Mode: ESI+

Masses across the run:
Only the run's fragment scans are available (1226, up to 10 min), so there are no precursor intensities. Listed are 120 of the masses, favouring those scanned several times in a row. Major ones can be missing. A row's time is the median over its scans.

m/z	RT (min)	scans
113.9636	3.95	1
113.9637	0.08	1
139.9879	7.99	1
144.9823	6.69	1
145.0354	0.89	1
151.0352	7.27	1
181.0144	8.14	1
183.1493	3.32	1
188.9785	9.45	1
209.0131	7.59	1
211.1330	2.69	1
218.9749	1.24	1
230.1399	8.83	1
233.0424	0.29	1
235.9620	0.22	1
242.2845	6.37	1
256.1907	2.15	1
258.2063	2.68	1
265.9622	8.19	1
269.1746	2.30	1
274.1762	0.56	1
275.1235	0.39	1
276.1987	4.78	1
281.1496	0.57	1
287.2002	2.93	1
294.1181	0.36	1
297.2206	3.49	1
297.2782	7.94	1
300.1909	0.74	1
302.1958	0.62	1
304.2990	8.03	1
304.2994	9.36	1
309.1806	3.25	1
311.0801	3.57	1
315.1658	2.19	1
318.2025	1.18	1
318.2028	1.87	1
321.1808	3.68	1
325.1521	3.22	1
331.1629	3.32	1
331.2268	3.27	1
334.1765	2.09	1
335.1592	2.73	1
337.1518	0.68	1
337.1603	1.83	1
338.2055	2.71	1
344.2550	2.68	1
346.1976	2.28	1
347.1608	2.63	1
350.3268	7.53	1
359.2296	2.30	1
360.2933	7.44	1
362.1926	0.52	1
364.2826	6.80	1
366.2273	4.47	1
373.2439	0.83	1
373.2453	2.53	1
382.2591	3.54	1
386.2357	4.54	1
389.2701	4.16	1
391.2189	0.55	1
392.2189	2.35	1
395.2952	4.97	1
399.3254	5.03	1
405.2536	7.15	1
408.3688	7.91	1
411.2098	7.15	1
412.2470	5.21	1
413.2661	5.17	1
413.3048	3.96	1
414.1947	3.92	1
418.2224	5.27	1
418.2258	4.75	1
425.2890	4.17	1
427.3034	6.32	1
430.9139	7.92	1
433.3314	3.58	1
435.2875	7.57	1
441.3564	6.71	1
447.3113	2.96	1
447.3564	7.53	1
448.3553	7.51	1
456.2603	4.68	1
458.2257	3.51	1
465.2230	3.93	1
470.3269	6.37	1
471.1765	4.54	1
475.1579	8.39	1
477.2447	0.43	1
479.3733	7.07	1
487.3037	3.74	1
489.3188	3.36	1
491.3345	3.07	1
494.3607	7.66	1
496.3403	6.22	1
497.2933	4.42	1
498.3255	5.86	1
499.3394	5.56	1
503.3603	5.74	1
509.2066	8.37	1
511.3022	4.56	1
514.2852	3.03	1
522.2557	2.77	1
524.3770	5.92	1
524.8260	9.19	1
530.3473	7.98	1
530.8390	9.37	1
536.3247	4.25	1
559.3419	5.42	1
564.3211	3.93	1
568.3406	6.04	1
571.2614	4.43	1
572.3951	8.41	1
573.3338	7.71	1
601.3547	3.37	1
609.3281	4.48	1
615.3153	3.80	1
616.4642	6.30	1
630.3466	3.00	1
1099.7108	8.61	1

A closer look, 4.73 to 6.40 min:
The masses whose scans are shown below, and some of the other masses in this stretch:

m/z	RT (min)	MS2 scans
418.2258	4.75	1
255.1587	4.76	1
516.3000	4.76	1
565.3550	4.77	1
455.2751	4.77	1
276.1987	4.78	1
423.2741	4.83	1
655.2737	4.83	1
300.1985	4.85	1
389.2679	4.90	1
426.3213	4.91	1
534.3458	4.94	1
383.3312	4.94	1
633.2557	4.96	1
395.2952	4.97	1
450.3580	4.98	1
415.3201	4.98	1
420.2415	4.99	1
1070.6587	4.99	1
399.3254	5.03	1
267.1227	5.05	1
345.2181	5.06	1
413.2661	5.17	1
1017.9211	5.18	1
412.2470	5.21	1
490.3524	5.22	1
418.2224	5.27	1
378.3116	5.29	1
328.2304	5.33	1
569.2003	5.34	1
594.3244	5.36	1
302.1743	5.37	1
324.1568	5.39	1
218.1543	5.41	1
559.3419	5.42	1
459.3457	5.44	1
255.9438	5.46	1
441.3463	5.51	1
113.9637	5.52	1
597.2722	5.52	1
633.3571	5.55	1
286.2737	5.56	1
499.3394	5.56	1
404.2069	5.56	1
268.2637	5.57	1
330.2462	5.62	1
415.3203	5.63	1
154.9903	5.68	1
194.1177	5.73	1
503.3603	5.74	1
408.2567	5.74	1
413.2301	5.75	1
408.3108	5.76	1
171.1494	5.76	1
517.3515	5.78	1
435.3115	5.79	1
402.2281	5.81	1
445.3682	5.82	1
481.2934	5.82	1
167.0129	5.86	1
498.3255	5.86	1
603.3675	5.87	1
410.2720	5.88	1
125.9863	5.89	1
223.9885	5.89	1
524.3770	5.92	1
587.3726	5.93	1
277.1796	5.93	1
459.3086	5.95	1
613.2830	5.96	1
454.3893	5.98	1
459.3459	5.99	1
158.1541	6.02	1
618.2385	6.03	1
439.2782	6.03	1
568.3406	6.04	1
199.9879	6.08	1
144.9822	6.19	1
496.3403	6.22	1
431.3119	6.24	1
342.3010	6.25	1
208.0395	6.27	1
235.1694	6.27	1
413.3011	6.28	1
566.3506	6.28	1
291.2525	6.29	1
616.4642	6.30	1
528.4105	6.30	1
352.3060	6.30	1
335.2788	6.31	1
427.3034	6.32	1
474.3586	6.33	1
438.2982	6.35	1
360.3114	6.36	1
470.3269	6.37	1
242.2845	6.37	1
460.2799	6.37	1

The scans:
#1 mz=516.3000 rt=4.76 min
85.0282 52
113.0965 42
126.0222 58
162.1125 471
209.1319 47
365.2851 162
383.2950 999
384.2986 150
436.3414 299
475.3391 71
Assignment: Composition C26H46NO7S+; not identified further.

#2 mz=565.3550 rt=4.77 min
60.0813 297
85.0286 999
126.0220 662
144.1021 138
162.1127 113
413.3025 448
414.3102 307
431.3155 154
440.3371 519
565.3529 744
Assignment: Likely formula C27H52N2O8S ([M+H]+, ion C27H53N2O8S+).
Annotated peaks:
  60.0813 = C3H10N+
  85.0286 = C4H5O2+
  126.0220 = C2H8NO3S+
  144.1021 = C7H14NO2+
  162.1127 = C7H16NO3+
  413.3025 = C22H41N2O5+
  440.3371 = C25H46NO5+
  565.3529 = C27H53N2O8S+ (precursor)
Possible structures for C27H52N2O8S [M+H]+ (probability):
  C[N+](C)(C)CC(CC(=O)[O-])OC(=O)CCCCCCCCCCCCCCCCC(=O)NCCS(=O)(=O)O (in silico) 22%
  none of these 78%

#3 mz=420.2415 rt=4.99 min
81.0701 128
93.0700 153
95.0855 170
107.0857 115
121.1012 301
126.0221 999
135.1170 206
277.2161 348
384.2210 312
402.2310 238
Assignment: Likely formula C20H37NO6S ([M+H]+, ion C20H38NO6S+).
Annotated peaks:
  81.0701 = C6H9+
  93.0700 = C7H9+
  95.0855 = C7H11+
  107.0857 = C8H11+
  121.1012 = C9H13+
  126.0221 = C2H8NO3S+
  135.1170 = C10H15+
  277.2161 = C18H29O2+
  384.2210 = C20H34NO4S+ (loss of 2 H2O)
  402.2310 = C20H36NO5S+ (loss of H2O)

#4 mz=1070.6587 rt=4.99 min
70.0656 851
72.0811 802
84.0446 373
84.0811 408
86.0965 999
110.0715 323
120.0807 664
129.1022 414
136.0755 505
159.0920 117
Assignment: Fragments with one fitting formula: 159.0920 C10H11N2+, 120.0807 C8H10N+, 86.0965 C5H12N+, 84.0811 C5H10N+, 84.0446 C4H6NO+, 72.0811 C4H10N+, 70.0656 C4H8N+. Possible markers: 120.0807 (phenylalanine immonium), 86.0965 (leucine or isoleucine immonium), 84.0811 (lysine or pipecolate immonium). No formula scored well. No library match.

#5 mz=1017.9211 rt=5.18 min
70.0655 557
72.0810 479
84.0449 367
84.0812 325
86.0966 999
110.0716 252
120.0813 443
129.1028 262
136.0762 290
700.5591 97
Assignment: Fragments with one fitting formula: 136.0762 C8H10NO+, 129.1028 C6H13N2O+, 120.0813 C8H10N+, 86.0966 C5H12N+, 84.0812 C5H10N+, 84.0449 C4H6NO+, 72.0810 C4H10N+, 70.0655 C4H8N+. Possible markers: 136.0762 (tyrosine immonium), 120.0813 (phenylalanine immonium), 86.0966 (leucine or isoleucine immonium). No formula scored well. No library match.

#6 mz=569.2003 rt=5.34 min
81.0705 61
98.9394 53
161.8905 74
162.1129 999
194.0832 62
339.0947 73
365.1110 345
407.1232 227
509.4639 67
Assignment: Fragments with one fitting formula: 162.1129 C7H16NO3+, 81.0705 C6H9+. Formula candidates: C25H33N2O13+ 0.09. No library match.

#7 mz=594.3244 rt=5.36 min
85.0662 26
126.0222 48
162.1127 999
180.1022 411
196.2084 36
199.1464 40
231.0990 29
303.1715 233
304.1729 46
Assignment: Fragments with one fitting formula: 162.1127 C7H16NO3+. Formula candidates: C29H49NNaO10+ 0.32. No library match.

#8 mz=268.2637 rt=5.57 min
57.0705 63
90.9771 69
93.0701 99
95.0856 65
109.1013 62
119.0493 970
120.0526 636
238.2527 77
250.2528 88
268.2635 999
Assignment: Ion formula probably C17H34NO+.

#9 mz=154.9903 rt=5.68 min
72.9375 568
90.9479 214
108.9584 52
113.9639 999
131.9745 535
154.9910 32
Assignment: Likely inorganic or metal-containing ion.

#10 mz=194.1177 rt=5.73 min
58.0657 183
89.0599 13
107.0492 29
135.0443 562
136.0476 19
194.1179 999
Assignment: [M]+ of C11H16NO2; best candidate, uncertain: (4-carboxyphenyl)methyl-trimethylazanium, C[N+](C)(C)Cc1ccc(C(=O)O)cc1.
Annotated peaks:
  58.0657 = C3H8N+
  107.0492 = C7H7O+ (loss of C4H9NO)
  135.0443 = C8H7O2+ (loss of C3H9N)
  194.1179 = C11H16NO2+ (precursor)
Possible structures for C11H16NO2 [M]+ (probability):
  (4-carboxyphenyl)methyl-trimethylazanium, C[N+](C)(C)Cc1ccc(C(=O)O)cc1 58%
  (3-carboxyphenyl)methyl-trimethylazanium, C[N+](C)(C)Cc1cccc(C(=O)O)c1 6%
  none of these 36%

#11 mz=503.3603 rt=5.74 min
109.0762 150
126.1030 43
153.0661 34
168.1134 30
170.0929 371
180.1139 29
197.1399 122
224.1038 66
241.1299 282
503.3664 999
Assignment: Fragments with one fitting formula: 153.0661 C7H9N2O2+, 109.0762 C6H9N2+. No formula scored well. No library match.

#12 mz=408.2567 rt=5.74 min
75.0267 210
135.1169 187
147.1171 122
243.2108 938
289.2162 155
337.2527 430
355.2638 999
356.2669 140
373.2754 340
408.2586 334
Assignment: Ion formula probably C23H38NO3S+.

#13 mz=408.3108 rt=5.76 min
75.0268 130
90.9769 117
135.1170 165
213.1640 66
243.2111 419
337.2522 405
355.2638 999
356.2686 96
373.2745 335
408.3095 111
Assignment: Tentatively 7alpha-hydroxy-3-oxo-5beta-cholan-24-oate, CC(CCC(=O)O)C1CCC2C3C(O)CC4CC(=O)CCC4(C)C3CCC12C or a related isomer (C24H38O4, [M+NH4]+). Class: Steroids and steroid derivatives.
Annotated peaks:
  135.1170 = C10H15+
  213.1640 = C16H21+
  243.2111 = C18H27+
  337.2522 = C24H33O+
  355.2638 = C24H35O2+ (loss of 2 H2O + NH3)
  373.2745 = C24H37O3+ (loss of H2O + NH3)
  408.3095 = C24H42NO4+ (precursor)

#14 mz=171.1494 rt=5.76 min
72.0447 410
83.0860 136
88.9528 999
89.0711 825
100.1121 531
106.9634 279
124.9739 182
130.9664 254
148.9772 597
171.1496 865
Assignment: Likely formula C9H18N2O ([M+H]+, ion C9H19N2O+).

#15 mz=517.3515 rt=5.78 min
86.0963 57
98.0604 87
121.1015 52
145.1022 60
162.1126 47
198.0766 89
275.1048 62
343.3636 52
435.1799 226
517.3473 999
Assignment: Fragments with one fitting formula: 145.1022 C11H13+, 121.1015 C9H13+, 98.0604 C5H8NO+, 86.0963 C5H12N+. Possible markers: 86.0963 (leucine or isoleucine immonium). No formula scored well. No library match.

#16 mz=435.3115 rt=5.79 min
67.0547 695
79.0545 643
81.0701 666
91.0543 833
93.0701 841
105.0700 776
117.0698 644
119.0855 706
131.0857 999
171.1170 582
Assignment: Likely formula C26H42O5 ([M+H]+, ion C26H43O5+).
Annotated peaks:
  67.0547 = C5H7+
  79.0545 = C6H7+
  81.0701 = C6H9+
  91.0543 = C7H7+
  93.0701 = C7H9+
  105.0700 = C8H9+
  117.0698 = C9H9+
  119.0855 = C9H11+
  131.0857 = C10H11+
  171.1170 = C13H15+

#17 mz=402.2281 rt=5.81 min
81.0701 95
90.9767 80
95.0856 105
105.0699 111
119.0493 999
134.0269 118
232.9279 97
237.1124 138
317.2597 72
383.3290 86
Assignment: Ion formula probably C23H32NO5+. This scan alone may not settle the call.
Annotated peaks:
  81.0701 = C6H9+
  95.0856 = C7H11+
  105.0699 = C8H9+
  119.0493 = C8H7O+
  237.1124 = C13H17O4+

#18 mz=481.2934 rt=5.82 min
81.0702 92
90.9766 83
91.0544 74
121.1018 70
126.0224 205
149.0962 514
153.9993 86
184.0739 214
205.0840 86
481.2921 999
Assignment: Fragments with one fitting formula: 149.0962 C10H13O+, 121.1018 C9H13+, 91.0544 C7H7+, 81.0702 C6H9+. No formula scored well. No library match.

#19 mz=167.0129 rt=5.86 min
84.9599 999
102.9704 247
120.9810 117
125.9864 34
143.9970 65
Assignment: Likely inorganic or metal-containing ion.

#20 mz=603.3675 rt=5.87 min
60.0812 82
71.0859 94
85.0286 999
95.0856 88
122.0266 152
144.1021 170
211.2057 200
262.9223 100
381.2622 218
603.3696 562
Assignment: Fragments with one fitting formula: 144.1021 C7H14NO2+, 95.0856 C7H11+, 85.0286 C4H5O2+, 71.0859 C5H11+, 60.0812 C3H10N+. Possible markers: 85.0286 (the acylcarnitine marker). Formula candidates: C30H55N2O8S+ 0.17. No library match.

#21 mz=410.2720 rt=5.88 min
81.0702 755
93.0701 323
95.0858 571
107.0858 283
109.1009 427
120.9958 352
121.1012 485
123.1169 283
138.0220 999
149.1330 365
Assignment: Ion formula probably C23H40NO3S+. Class: Prenol lipids.
Annotated peaks:
  81.0702 = C6H9+
  93.0701 = C7H9+
  95.0858 = C7H11+
  107.0858 = C8H11+
  109.1009 = C8H13+
  120.9958 = C3H5O3S+
  121.1012 = C9H13+
  123.1169 = C9H15+
  138.0220 = C3H8NO3S+
  149.1330 = C11H17+
Possible structures for C23H39NO3S [M+H]+ (probability):
  CC(C)=CCCC(C)=CCCC(C)=CCCC(C)=CCNC(=O)CS(C)(=O)=O (in silico) 13%
  none of these 87%

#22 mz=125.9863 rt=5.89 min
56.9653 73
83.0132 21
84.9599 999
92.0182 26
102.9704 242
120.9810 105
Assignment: Probably not a sample metabolite as such: calcium adduct ion, CaC3H4NO2+.

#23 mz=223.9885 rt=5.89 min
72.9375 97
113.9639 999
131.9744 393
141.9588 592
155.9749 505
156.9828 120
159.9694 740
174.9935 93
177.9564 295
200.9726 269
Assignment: Likely inorganic or metal-containing ion.

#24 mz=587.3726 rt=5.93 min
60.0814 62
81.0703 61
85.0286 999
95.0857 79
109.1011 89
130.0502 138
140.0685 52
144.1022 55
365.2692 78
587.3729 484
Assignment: Fragments with one fitting formula: 144.1022 C7H14NO2+, 130.0502 C5H8NO3+, 109.1011 C8H13+, 95.0857 C7H11+, 85.0286 C4H5O2+, 81.0703 C6H9+, 60.0814 C3H10N+. Possible markers: 85.0286 (the acylcarnitine marker). No formula scored well. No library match.

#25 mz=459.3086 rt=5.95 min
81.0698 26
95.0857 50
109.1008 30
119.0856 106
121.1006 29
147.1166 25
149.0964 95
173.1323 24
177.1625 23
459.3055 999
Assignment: Fragments with one fitting formula: 173.1323 C13H17+, 149.0964 C10H13O+, 147.1166 C11H15+, 121.1006 C9H13+, 119.0856 C9H11+, 109.1008 C8H13+, 95.0857 C7H11+, 81.0698 C6H9+. No formula scored well. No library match.

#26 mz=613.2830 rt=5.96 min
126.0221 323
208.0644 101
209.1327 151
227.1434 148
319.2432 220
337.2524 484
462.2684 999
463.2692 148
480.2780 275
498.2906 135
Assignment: Tentatively 3-Sulfocholyltaurine, CC(CCC(=O)NCCS(=O)(=O)O)C1CCC2C3C(O)CC4CC(OS(=O)(=O)O)CCC4(C)C3CC(O)C12C or a related isomer (C26H45NO10S2, [M+NH4]+).
Annotated peaks:
  126.0221 = C2H8NO3S+
  208.0644 = C7H14NO4S+
  227.1434 = C16H19O+
  462.2684 = C22H40NO9+
  498.2906 = C23H48NO6S2+
Possible structures for C26H45NO10S2 [M+NH4]+ (probability):
  3-Sulfocholyltaurine, CC(CCC(=O)NCCS(=O)(=O)O)C1CCC2C3C(O)CC4CC(OS(=O)(=O)O)CCC4(C)C3CC(O)C12C 28%
  CC(CCC(=O)NCCS(=O)(=O)O)C1CCC2C3C(OS(=O)(=O)O)CC4CC(O)CCC4(C)C3CC(O)C12C 14%
  CC(CCC(=O)NCCS(=O)(=O)O)C1CCC2C3C(O)CC4CC(O)CCC4(C)C3CC(OS(=O)(=O)O)C12C (in silico) 3%
  none of these 55%

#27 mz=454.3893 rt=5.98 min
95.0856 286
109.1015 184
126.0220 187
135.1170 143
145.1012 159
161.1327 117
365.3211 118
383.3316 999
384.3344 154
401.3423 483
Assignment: 5beta-cholestane-3alpha,7alpha,12alpha,26-tetrol, CC(CO)CCCC(C)C1CCC2C3C(O)CC4CC(O)CCC4(C)C3CC(O)C12C or a close isomer (C27H48O4, [M+NH4]+). Class: Steroids and steroid derivatives.
Annotated peaks:
  95.0856 = C7H11+
  109.1015 = C8H13+
  135.1170 = C10H15+
  145.1012 = C11H13+
  161.1327 = C12H17+
  365.3211 = C27H41+
  383.3316 = C27H43O+
  401.3423 = C27H45O2+ (loss of 2 H2O + NH3)
Possible structures for C27H48O4 [M+NH4]+ (probability):
  5beta-cholestane-3alpha,7alpha,12alpha,26-tetrol, CC(CO)CCCC(C)C1CCC2C3C(O)CC4CC(O)CCC4(C)C3CC(O)C12C 41%
  5beta-Cholestane-3alpha,7alpha,12alpha,23-tetrol, CC(C)CC(O)CC(C)C1CCC2C3C(O)CC4CC(O)CCC4(C)C3CC(O)C12C 5%
  Cholestane-3,7,12,25-tetrol, CC(CCCC(C)(C)O)C1CCC2C3C(O)CC4CC(O)CCC4(C)C3CC(O)C12C 4%
  5alpha-Cholestane-3alpha,7alpha,16alpha,26-tetrol, CC(CO)CCCC(C)C1C(O)CC2C3C(O)CC4CC(O)CCC4(C)C3CCC21C 4%
  5beta-cholestane-3alpha,7alpha,12alpha,24-tetrol, CC(C)C(O)CCC(C)C1CCC2C3C(O)CC4CC(O)CCC4(C)C3CC(O)C12C 3%
  none of these 43%

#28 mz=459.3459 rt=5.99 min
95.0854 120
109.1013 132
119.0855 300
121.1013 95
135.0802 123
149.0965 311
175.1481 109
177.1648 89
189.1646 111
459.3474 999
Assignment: Elutes with scan 27, and the two masses fit one molecule, C27H48O4, as [M+NH4]+ there and [M+Na]+ here. Without that clue: Likely formula C29H46O4 ([M+H]+, ion C29H47O4+). This scan alone may not settle the call.
Annotated peaks:
  95.0854 = C7H11+
  109.1013 = C8H13+
  119.0855 = C9H11+
  121.1013 = C9H13+
  135.0802 = C9H11O+
  149.0965 = C10H13O+
  175.1481 = C13H19+
  177.1648 = C13H21+
  189.1646 = C14H21+
  459.3474 = C29H47O4+ (precursor)

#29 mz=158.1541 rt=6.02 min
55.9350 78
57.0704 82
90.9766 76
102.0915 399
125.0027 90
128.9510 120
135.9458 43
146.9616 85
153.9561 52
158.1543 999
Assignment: Likely formula C9H19NO ([M+H]+, ion C9H20NO+).

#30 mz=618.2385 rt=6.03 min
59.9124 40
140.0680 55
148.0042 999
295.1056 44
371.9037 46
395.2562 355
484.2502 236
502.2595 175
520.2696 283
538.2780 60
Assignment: Tentatively 3-Sulfocholyltaurine, CC(CCC(=O)NCCS(=O)(=O)O)C1CCC2C3C(O)CC4CC(OS(=O)(=O)O)CCC4(C)C3CC(O)C12C or a related isomer (C26H45NO10S2, [M+Na]+). Class: Steroids and steroid derivatives.
Annotated peaks:
  140.0680 = C5H11NNaO2+
  148.0042 = C2H7NNaO3S+
  520.2696 = C26H43NNaO6S+ (loss of H2O4S)
Possible structures for C26H45NO10S2 [M+Na]+ (probability):
  3-Sulfocholyltaurine, CC(CCC(=O)NCCS(=O)(=O)O)C1CCC2C3C(O)CC4CC(OS(=O)(=O)O)CCC4(C)C3CC(O)C12C 14%
  CC(CCC(=O)NCCS(=O)(=O)O)C1CCC2C3C(OS(=O)(=O)O)CC4CC(O)CCC4(C)C3CC(O)C12C 9%
  CC(CCC(=O)NCCS(=O)(=O)O)C1CCC2C3C(OS(=O)(=O)O)C(O)C4CC(O)CCC4(C)C3CCC12C 7%
  none of these 70%

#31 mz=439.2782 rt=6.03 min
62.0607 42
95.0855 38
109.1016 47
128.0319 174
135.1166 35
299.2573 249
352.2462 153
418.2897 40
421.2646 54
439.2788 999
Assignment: Ion formula probably C21H40N2NaO6+.
Annotated peaks:
  62.0607 = C2H8NO+
  95.0855 = C7H11+
  109.1016 = C8H13+
  128.0319 = C3H7NNaO3+
  135.1166 = C10H15+
  299.2573 = C18H35O3+
  352.2462 = C18H35NNaO4+ (loss of C3H5NO2)
  439.2788 = C21H40N2NaO6+ (precursor)

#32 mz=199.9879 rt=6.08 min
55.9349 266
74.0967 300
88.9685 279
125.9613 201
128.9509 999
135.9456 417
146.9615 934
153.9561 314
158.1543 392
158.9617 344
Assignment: Likely inorganic or metal-containing ion.

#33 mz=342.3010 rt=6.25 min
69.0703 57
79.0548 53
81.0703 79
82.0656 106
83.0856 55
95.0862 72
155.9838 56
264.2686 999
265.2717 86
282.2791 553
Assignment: Probably Cer 20:1;O2, C20H39NO3, as [M+H]+.
Annotated peaks:
  69.0703 = C5H9+
  79.0548 = C6H7+
  81.0703 = C6H9+
  82.0656 = C5H8N+
  83.0856 = C6H11+
  95.0862 = C7H11+
  264.2686 = C18H34N+ (loss of C2H6O3)
  282.2791 = C18H36NO+ (loss of C2H4O2)

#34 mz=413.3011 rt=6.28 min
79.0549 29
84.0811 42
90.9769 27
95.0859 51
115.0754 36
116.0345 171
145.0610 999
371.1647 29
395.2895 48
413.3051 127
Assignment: Composition C22H41N2O5+; not identified further. Another ion of the same compound would help confirm this.
Annotated peaks:
  84.0811 = C5H10N+
  95.0859 = C7H11+
  116.0345 = C4H6NO3+
  145.0610 = C5H9N2O3+
  395.2895 = C22H39N2O4+ (loss of H2O)
  413.3051 = C22H41N2O5+ (precursor)

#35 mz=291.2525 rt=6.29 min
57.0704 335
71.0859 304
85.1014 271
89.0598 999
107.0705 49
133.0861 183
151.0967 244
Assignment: Composition C16H35O4+; not identified further. Class: Organooxygen compounds.
Annotated peaks:
  57.0704 = C4H9+
  71.0859 = C5H11+
  85.1014 = C6H13+
  107.0705 = C4H11O3+
  151.0967 = C6H15O4+

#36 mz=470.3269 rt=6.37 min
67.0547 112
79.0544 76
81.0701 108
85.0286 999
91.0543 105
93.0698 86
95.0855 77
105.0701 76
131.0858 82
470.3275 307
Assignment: Composition C29H44NO4+; not identified further. Class: Fatty Acyls.
Annotated peaks:
  67.0547 = C5H7+
  79.0544 = C6H7+
  81.0701 = C6H9+
  85.0286 = C4H5O2+
  91.0543 = C7H7+
  93.0698 = C7H9+
  95.0855 = C7H11+
  105.0701 = C8H9+
  131.0858 = C10H11+
  470.3275 = C29H44NO4+ (precursor)

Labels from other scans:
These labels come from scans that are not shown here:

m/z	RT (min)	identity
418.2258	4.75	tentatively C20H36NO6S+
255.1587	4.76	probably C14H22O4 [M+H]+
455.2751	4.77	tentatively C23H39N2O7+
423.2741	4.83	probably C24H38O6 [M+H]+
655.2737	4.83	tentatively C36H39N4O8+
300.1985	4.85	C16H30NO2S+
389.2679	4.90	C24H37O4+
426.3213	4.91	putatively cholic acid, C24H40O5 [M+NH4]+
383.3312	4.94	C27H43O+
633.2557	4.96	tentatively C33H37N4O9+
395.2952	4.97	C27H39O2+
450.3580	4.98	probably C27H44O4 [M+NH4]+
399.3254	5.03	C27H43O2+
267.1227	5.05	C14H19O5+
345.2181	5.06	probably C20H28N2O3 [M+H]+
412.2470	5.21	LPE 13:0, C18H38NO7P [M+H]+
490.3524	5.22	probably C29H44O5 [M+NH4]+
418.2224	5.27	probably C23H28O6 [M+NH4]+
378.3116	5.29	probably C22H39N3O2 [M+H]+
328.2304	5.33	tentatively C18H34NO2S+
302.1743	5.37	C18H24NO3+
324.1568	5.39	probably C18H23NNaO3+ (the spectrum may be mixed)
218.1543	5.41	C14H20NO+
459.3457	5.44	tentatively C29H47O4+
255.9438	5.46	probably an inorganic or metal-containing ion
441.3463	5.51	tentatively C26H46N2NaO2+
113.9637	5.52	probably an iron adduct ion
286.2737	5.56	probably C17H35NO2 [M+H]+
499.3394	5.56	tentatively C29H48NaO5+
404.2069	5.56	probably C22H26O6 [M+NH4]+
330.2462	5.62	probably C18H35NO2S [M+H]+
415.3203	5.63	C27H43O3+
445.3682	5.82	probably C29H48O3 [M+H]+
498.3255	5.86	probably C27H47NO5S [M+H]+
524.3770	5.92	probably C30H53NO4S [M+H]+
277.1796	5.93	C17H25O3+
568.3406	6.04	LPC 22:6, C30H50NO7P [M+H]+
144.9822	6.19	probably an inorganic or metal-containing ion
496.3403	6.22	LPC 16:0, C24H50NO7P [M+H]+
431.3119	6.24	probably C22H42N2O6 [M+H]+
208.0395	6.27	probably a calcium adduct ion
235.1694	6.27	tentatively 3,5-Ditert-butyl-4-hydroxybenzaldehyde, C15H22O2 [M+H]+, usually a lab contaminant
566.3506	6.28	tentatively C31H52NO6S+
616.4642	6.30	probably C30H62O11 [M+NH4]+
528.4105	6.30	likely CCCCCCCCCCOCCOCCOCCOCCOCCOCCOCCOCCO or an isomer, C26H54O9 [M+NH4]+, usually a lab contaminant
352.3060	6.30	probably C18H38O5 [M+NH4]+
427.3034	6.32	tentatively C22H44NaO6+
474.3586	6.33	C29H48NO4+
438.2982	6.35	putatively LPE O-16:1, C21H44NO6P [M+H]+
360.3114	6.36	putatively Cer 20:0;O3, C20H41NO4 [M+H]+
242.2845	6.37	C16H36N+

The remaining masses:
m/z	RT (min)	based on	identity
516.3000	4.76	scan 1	probably C26H46NO7S+
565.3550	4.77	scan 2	probably C27H52N2O8S [M+H]+
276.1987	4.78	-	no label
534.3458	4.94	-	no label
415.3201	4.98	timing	probably [M+H-H2O]+ of the molecule that gives 450.3580 (C27H44O4)
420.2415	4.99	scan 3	probably C20H37NO6S [M+H]+
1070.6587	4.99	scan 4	no label
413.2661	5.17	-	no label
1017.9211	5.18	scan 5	no label
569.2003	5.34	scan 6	no label
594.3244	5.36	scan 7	no label
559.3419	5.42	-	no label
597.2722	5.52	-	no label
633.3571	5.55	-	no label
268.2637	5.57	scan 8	tentatively C17H34NO+
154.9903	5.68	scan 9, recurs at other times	probably an inorganic or metal-containing ion (perhaps background, or a peak's tail)
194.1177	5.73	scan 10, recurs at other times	tentatively (4-carboxyphenyl)methyl-trimethylazanium, C11H16NO2 [M]+, usually a lab contaminant (perhaps background, or a peak's tail)
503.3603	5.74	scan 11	no label
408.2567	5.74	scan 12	tentatively C23H38NO3S+
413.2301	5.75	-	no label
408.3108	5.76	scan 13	tentatively 7alpha-hydroxy-3-oxo-5beta-cholan-24-oate or an isomer, C24H38O4 [M+NH4]+
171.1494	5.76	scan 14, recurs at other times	probably C9H18N2O [M+H]+ (perhaps background, or a peak's tail)
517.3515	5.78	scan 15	no label
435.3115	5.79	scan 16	probably C26H42O5 [M+H]+
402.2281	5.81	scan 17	tentatively C23H32NO5+
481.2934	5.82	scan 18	no label
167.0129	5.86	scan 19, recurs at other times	probably an inorganic or metal-containing ion (perhaps background, or a peak's tail)
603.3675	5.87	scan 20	no label
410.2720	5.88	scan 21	tentatively C23H40NO3S+
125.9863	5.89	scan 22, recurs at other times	probably a calcium adduct ion (perhaps background, or a peak's tail)
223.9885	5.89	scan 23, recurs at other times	probably an inorganic or metal-containing ion (perhaps background, or a peak's tail)
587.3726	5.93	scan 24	no label
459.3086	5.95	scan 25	no label
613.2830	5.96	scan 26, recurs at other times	tentatively 3-Sulfocholyltaurine or an isomer, C26H45NO10S2 [M+NH4]+ (perhaps background, or a peak's tail)
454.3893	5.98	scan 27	5beta-cholestane-3alpha,7alpha,12alpha,26-tetrol or an isomer, C27H48O4 [M+NH4]+
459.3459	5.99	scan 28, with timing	probably C29H46O4 [M+H]+, though it may just be [M+Na]+ of the molecule that gives 454.3893 (C27H48O4)
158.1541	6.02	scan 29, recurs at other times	probably C9H19NO [M+H]+ (perhaps background, or a peak's tail)
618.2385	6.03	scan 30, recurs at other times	tentatively 3-Sulfocholyltaurine or an isomer, C26H45NO10S2 [M+Na]+ (perhaps background, or a peak's tail)
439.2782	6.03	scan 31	tentatively C21H40N2NaO6+
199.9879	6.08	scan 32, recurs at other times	probably an inorganic or metal-containing ion (perhaps background, or a peak's tail)
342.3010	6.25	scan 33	likely Cer 20:1;O2, C20H39NO3 [M+H]+
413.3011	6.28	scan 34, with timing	probably [M+H-H2O]+ of the molecule that gives 431.3119 (C22H42N2O6)
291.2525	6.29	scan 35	C16H35O4+
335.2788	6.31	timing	probably [M+H]+ of the molecule that gives 352.3060 (C18H38O5)
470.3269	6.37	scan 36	C29H44NO4+
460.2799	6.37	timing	probably [M+Na]+ of the molecule that gives 438.2982 (putatively LPE O-16:1)

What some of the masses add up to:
- At 4.98 min, 2 masses probably come from one molecule, C27H44O4: 450.3580 [M+NH4]+ and 415.3201 [M+H-H2O]+.
- At 6.24 min, 2 masses probably come from one molecule, C22H42N2O6: 431.3119 [M+H]+ and 413.3011 [M+H-H2O]+.
- At 6.30 min, 2 masses probably come from one molecule, C18H38O5: 352.3060 [M+NH4]+ and 335.2788 [M+H]+.
- At 6.35 min, 2 masses probably come from one molecule, putatively LPE O-16:1 (C21H44NO6P): 438.2982 [M+H]+ and 460.2799 [M+Na]+.